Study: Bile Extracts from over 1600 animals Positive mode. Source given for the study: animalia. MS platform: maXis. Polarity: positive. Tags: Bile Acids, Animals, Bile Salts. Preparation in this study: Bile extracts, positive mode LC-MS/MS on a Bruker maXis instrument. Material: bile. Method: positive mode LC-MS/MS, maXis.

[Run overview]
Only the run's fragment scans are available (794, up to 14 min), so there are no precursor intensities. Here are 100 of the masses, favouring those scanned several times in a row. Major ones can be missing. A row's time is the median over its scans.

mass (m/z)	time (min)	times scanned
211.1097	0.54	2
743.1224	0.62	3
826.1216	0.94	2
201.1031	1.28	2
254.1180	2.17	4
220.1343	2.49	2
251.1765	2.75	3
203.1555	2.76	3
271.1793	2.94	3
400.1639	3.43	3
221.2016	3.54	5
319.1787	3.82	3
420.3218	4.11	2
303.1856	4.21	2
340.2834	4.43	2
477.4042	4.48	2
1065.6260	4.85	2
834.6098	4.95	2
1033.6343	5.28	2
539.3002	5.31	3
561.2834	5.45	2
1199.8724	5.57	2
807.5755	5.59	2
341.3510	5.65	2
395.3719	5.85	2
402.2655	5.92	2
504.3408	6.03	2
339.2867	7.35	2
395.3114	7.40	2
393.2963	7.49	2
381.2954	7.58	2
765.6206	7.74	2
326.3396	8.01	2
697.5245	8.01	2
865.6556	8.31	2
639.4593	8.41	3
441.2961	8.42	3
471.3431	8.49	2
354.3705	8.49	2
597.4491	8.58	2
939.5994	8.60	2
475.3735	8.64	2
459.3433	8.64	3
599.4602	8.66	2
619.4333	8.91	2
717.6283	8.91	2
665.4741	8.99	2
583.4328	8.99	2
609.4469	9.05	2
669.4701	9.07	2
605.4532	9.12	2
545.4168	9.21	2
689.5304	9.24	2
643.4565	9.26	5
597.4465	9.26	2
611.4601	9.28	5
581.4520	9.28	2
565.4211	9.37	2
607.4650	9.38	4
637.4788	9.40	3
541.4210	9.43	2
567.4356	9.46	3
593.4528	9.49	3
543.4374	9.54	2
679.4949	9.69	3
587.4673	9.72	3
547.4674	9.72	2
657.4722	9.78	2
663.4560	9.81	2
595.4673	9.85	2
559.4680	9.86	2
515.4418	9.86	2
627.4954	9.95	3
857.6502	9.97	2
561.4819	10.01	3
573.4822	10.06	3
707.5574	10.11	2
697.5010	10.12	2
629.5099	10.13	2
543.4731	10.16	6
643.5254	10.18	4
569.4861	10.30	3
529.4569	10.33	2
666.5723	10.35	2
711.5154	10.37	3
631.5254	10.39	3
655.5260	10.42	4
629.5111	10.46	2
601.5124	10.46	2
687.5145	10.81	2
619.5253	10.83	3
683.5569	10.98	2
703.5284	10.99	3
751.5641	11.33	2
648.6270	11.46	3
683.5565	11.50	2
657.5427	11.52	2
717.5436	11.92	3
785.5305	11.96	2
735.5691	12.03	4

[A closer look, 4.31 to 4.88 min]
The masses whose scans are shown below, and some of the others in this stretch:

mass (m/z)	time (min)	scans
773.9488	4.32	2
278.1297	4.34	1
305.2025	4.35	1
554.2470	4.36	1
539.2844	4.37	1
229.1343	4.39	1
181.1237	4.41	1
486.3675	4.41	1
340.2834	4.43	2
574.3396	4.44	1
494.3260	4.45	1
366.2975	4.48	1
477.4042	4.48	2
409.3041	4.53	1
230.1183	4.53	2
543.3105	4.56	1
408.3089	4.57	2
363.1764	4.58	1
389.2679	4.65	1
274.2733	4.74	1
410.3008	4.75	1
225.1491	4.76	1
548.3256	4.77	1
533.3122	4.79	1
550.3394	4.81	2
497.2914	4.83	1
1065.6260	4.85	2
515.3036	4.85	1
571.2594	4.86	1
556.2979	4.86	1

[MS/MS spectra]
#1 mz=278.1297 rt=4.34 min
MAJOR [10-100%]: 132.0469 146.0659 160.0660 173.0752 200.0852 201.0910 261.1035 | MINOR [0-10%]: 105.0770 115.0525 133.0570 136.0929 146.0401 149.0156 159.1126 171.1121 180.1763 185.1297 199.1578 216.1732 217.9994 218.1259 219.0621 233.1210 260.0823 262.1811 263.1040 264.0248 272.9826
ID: Neutral losses: NH3 to 261.1035, C6H6 to 200.0852.

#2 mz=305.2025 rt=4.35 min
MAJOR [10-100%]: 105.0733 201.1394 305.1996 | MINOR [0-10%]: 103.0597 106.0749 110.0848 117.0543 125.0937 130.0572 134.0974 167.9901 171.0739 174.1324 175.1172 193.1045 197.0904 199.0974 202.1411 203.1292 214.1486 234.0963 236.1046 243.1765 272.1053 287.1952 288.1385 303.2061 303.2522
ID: Ranked ion formulas (unconfirmed): C18H29N2S+, score 0.10.

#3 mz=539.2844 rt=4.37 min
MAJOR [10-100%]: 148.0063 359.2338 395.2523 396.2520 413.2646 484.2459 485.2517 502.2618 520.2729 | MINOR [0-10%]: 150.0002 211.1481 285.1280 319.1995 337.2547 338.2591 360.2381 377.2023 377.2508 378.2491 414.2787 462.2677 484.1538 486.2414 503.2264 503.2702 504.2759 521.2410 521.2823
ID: Tentatively Taurocholic acid, CC(CCC(=O)NCCS(=O)(=O)O)C1CCC2C3C(O)CC4CC(O)CCC4(C)C3CC(O)C12C or a related isomer (C26H45NO7S, [M+Na]+). What was isolated is the M+1 isotope of that ion.

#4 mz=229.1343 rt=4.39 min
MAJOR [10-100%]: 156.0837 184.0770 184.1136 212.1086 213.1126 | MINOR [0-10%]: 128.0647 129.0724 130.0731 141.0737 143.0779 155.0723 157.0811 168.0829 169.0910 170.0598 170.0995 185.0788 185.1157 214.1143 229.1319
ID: Neutral losses: NH3 to 212.1086, CH3NO to 184.1136, C2H7N to 184.0770. Ranked ion formulas (unconfirmed): C14H17N2O+, score 0.86. If right, neutral C14H16N2O, [M+H]+. Assuming C14H17N2O+: assigned ions: 212.1086 C14H14NO+, 184.1136 C13H14N+, 184.0770 C12H10NO+, 170.0598 C11H8NO+.

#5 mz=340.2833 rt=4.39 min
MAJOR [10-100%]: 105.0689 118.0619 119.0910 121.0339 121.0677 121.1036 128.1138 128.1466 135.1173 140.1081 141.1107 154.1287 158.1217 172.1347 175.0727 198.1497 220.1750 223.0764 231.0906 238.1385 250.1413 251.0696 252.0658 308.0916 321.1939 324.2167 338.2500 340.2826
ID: Composition C20H38NO3+; not identified further. A better scan would help confirm this. Some main peaks are unassigned, so the spectrum may be mixed.

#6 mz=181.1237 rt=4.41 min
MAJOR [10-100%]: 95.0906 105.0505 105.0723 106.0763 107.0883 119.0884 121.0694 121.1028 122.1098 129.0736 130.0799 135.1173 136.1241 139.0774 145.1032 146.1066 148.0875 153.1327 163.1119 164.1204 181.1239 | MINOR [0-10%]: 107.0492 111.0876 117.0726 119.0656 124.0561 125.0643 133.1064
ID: Ion formula probably C11H17O2+. A better scan would help confirm this.
Peaks:
181.1239 C11H17O2+ (precursor)
163.1119 C11H15O+
145.1032 C11H13+
139.0774 C8H11O2+
135.1173 C10H15+
121.1028 C9H13+
107.0492 C7H7O+

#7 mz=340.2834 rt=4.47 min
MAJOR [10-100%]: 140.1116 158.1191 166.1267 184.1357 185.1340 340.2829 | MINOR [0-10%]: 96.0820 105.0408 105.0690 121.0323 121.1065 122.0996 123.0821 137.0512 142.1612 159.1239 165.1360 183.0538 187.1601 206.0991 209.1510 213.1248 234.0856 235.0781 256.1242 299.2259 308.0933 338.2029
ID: Composition C20H38NO3+; not identified further. A better scan would help confirm this. Some main peaks are unassigned, so the spectrum may be mixed.

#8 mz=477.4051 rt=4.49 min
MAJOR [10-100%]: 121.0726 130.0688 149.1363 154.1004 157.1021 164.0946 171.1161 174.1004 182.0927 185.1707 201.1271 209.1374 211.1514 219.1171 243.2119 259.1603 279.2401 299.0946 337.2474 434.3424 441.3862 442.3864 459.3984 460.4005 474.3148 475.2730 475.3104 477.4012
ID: Likely formula C29H52N2O3 ([M+H]+, ion C29H53N2O3+). Likely class: Steroids and steroid derivatives. A better scan would help confirm this.
Peaks:
477.4012 C29H53N2O3+ (precursor)
459.3984 C29H51N2O2+
441.3862 C29H49N2O+
337.2474 C19H33N2O3+
243.2119 C18H27+
219.1171 C17H15+
201.1271 C14H17O+
171.1161 C13H15+
157.1021 C12H13+
Ranked candidates for C29H52N2O3 [M+H]+:
CC(CCC(=O)NCCCCCN)C1CCC2C3CCC4CC(O)CCC4(C)C3CC(O)C12C (in silico) 0.10
none of these 0.90

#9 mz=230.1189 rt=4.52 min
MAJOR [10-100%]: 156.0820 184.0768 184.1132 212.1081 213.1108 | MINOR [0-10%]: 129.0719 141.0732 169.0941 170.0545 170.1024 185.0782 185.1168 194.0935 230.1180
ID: Neutral losses: H2O to 212.1081, CH2O2 to 184.1132, C2H6O to 184.0768. Ranked ion formulas (unconfirmed): C14H16NO2+, score 0.85. If right, neutral C14H15NO2, [M+H]+. Assuming C14H16NO2+: fragments: 212.1081 C14H14NO+, 184.1132 C13H14N+, 184.0768 C12H10NO+, 156.0820 C11H10N+, 129.0719 C10H9+.

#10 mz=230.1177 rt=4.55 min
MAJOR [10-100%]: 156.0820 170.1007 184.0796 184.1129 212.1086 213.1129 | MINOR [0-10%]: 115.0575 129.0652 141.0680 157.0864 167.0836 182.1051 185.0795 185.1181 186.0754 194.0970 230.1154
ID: Composition C14H16NO2+; not identified further. A better scan would help confirm this.
Peaks:
230.1154 C14H16NO2+ (precursor)
212.1086 C14H14NO+
194.0970 C14H12N+
184.1129 C13H14N+
156.0820 C11H10N+

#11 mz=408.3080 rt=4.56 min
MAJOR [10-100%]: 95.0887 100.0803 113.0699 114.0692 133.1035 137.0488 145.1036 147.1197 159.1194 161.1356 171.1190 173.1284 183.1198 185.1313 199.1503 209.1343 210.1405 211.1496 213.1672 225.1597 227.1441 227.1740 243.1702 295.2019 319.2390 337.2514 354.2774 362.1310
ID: Likely formula C24H41NO4 ([M+H]+, ion C24H42NO4+).

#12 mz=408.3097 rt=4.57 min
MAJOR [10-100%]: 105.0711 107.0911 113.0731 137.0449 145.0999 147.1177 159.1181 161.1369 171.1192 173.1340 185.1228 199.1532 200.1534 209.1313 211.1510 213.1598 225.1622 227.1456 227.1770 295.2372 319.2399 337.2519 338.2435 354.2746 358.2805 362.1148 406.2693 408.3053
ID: Ion formula probably C24H42NO4+. A better scan would help confirm this. Some main peaks are unassigned, so the spectrum may be mixed.

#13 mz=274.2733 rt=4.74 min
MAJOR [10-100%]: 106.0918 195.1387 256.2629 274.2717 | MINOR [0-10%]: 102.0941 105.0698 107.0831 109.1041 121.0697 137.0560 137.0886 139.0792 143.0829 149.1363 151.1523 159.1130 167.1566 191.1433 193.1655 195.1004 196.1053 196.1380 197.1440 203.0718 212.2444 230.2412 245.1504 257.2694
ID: Ion formula probably C16H36NO2+.

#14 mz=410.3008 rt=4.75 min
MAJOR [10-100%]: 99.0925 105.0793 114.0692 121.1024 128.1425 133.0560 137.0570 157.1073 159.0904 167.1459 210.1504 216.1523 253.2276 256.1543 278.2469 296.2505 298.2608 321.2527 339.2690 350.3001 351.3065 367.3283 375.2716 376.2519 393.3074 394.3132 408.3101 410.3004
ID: By mass alone: 128.1425 C8H18N+, 121.1024 C9H13+, 99.0925 C5H11N2+. Ranked ion formulas (unconfirmed): C22H40N3O4+, score 0.17.

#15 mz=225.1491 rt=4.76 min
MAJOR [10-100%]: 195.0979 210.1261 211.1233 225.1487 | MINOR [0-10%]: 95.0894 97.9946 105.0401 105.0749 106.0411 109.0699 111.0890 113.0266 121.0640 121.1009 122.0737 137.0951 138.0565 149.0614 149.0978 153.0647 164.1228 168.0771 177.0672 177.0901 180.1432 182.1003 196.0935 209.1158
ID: Composition C13H21O3+; not identified further. A better scan would help confirm this.

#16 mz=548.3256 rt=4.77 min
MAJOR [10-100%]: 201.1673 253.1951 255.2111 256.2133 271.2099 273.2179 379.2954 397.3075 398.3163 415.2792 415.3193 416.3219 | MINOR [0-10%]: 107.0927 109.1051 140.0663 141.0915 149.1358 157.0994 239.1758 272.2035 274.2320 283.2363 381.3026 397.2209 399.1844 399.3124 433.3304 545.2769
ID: Composition C27H50NO8S+; not identified further. Another ion of the same compound would help confirm this.

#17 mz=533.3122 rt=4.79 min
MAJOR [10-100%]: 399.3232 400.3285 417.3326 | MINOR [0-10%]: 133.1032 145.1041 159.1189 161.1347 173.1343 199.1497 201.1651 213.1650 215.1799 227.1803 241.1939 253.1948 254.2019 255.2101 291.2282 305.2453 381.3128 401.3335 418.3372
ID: Composition C27H49O8S+; not identified further. Some main peaks are unassigned, so the spectrum may be mixed.

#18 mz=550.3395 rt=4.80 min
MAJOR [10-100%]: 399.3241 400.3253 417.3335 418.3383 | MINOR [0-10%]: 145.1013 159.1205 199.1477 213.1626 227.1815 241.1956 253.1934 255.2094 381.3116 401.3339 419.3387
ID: Likely formula C27H48O8S ([M+NH4]+, ion C27H52NO8S+).

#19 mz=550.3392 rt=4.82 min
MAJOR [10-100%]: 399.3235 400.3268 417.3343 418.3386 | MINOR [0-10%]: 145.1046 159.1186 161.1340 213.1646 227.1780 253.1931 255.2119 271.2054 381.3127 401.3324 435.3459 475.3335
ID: Likely formula C27H48O8S ([M+NH4]+, ion C27H52NO8S+).

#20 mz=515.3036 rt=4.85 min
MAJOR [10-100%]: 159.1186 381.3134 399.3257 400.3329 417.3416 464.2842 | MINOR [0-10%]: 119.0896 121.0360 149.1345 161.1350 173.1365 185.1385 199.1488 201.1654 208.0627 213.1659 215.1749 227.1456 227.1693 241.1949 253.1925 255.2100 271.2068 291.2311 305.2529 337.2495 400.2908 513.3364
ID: Likely 5b-Cyprinol sulfate, CC(CCCC(CO)COS(=O)(=O)O)C1CCC2C3C(O)CC4CC(O)CCC4(C)C3CC(O)C12C or a close isomer (C27H48O8S, [M+H-H2O]+). Likely class: Steroids and steroid derivatives.
Peaks:
417.3416 C27H45O3+
399.3257 C24H47O2S+
305.2529 C17H37O2S+
291.2311 C19H31O2+
255.2100 C19H27+
241.1949 C18H25+
199.1488 C15H19+
173.1365 C10H21S+
161.1350 C9H21S+
159.1186 C12H15+
149.1345 C11H17+
119.0896 C6H15S+
Ranked candidates for C27H48O8S [M+H-H2O]+:
5b-Cyprinol sulfate, CC(CCCC(CO)COS(=O)(=O)O)C1CCC2C3C(O)CC4CC(O)CCC4(C)C3CC(O)C12C 0.15
CC(CCCC(CO)CO)C1CCC2C3C(O)CC4CC(OS(=O)(=O)O)CCC4(C)C3CC(O)C12C 0.04
none of these 0.81

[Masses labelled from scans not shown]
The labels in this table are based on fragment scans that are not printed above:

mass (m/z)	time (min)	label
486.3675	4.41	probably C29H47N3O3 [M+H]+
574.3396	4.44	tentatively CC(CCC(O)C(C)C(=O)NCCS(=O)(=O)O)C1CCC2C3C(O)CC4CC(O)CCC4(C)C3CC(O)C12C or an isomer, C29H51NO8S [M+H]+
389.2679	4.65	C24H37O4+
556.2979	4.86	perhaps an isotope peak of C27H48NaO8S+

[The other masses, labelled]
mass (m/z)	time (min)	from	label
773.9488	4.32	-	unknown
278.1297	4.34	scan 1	unknown
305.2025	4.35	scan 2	unknown
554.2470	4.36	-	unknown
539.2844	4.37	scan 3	perhaps an isotope peak of C26H45NNaO7S+
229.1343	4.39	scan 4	unknown
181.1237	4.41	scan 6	tentatively C11H17O2+
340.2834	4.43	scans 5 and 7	probably C20H38NO3+ (the spectrum may be mixed)
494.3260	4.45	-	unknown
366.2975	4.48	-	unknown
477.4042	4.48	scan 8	probably C29H52N2O3 [M+H]+
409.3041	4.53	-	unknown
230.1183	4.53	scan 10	probably C14H16NO2+
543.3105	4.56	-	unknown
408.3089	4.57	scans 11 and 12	probably C24H41NO4 [M+H]+
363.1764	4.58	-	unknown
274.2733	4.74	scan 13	tentatively C16H36NO2+
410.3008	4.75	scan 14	unknown
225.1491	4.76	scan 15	probably C13H21O3+
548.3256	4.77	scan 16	probably C27H50NO8S+
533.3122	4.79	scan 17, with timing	probably [M+H]+ of the molecule that gives 550.3394 (C27H48O8S)
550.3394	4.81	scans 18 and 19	probably C27H48O8S [M+NH4]+
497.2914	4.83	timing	probably [M+H-2H2O]+ of the molecule that gives 515.3036 (likely 5b-Cyprinol sulfate or an isomer)
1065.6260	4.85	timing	probably [2M+H]+ of the molecule that gives 515.3036 (likely 5b-Cyprinol sulfate or an isomer)
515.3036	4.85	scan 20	likely 5b-Cyprinol sulfate or an isomer, C27H48O8S [M+H-H2O]+
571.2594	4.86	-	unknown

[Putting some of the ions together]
- At 4.81 min, 2 masses probably come from one molecule, C27H48O8S: 550.3394 [M+NH4]+ and 533.3122 [M+H]+.
- At 4.85 min, 3 masses probably come from one molecule, likely 5b-Cyprinol sulfate or an isomer (C27H48O8S): 515.3036 [M+H-H2O]+, 497.2914 [M+H-2H2O]+ and 1065.6260 [2M+H]+.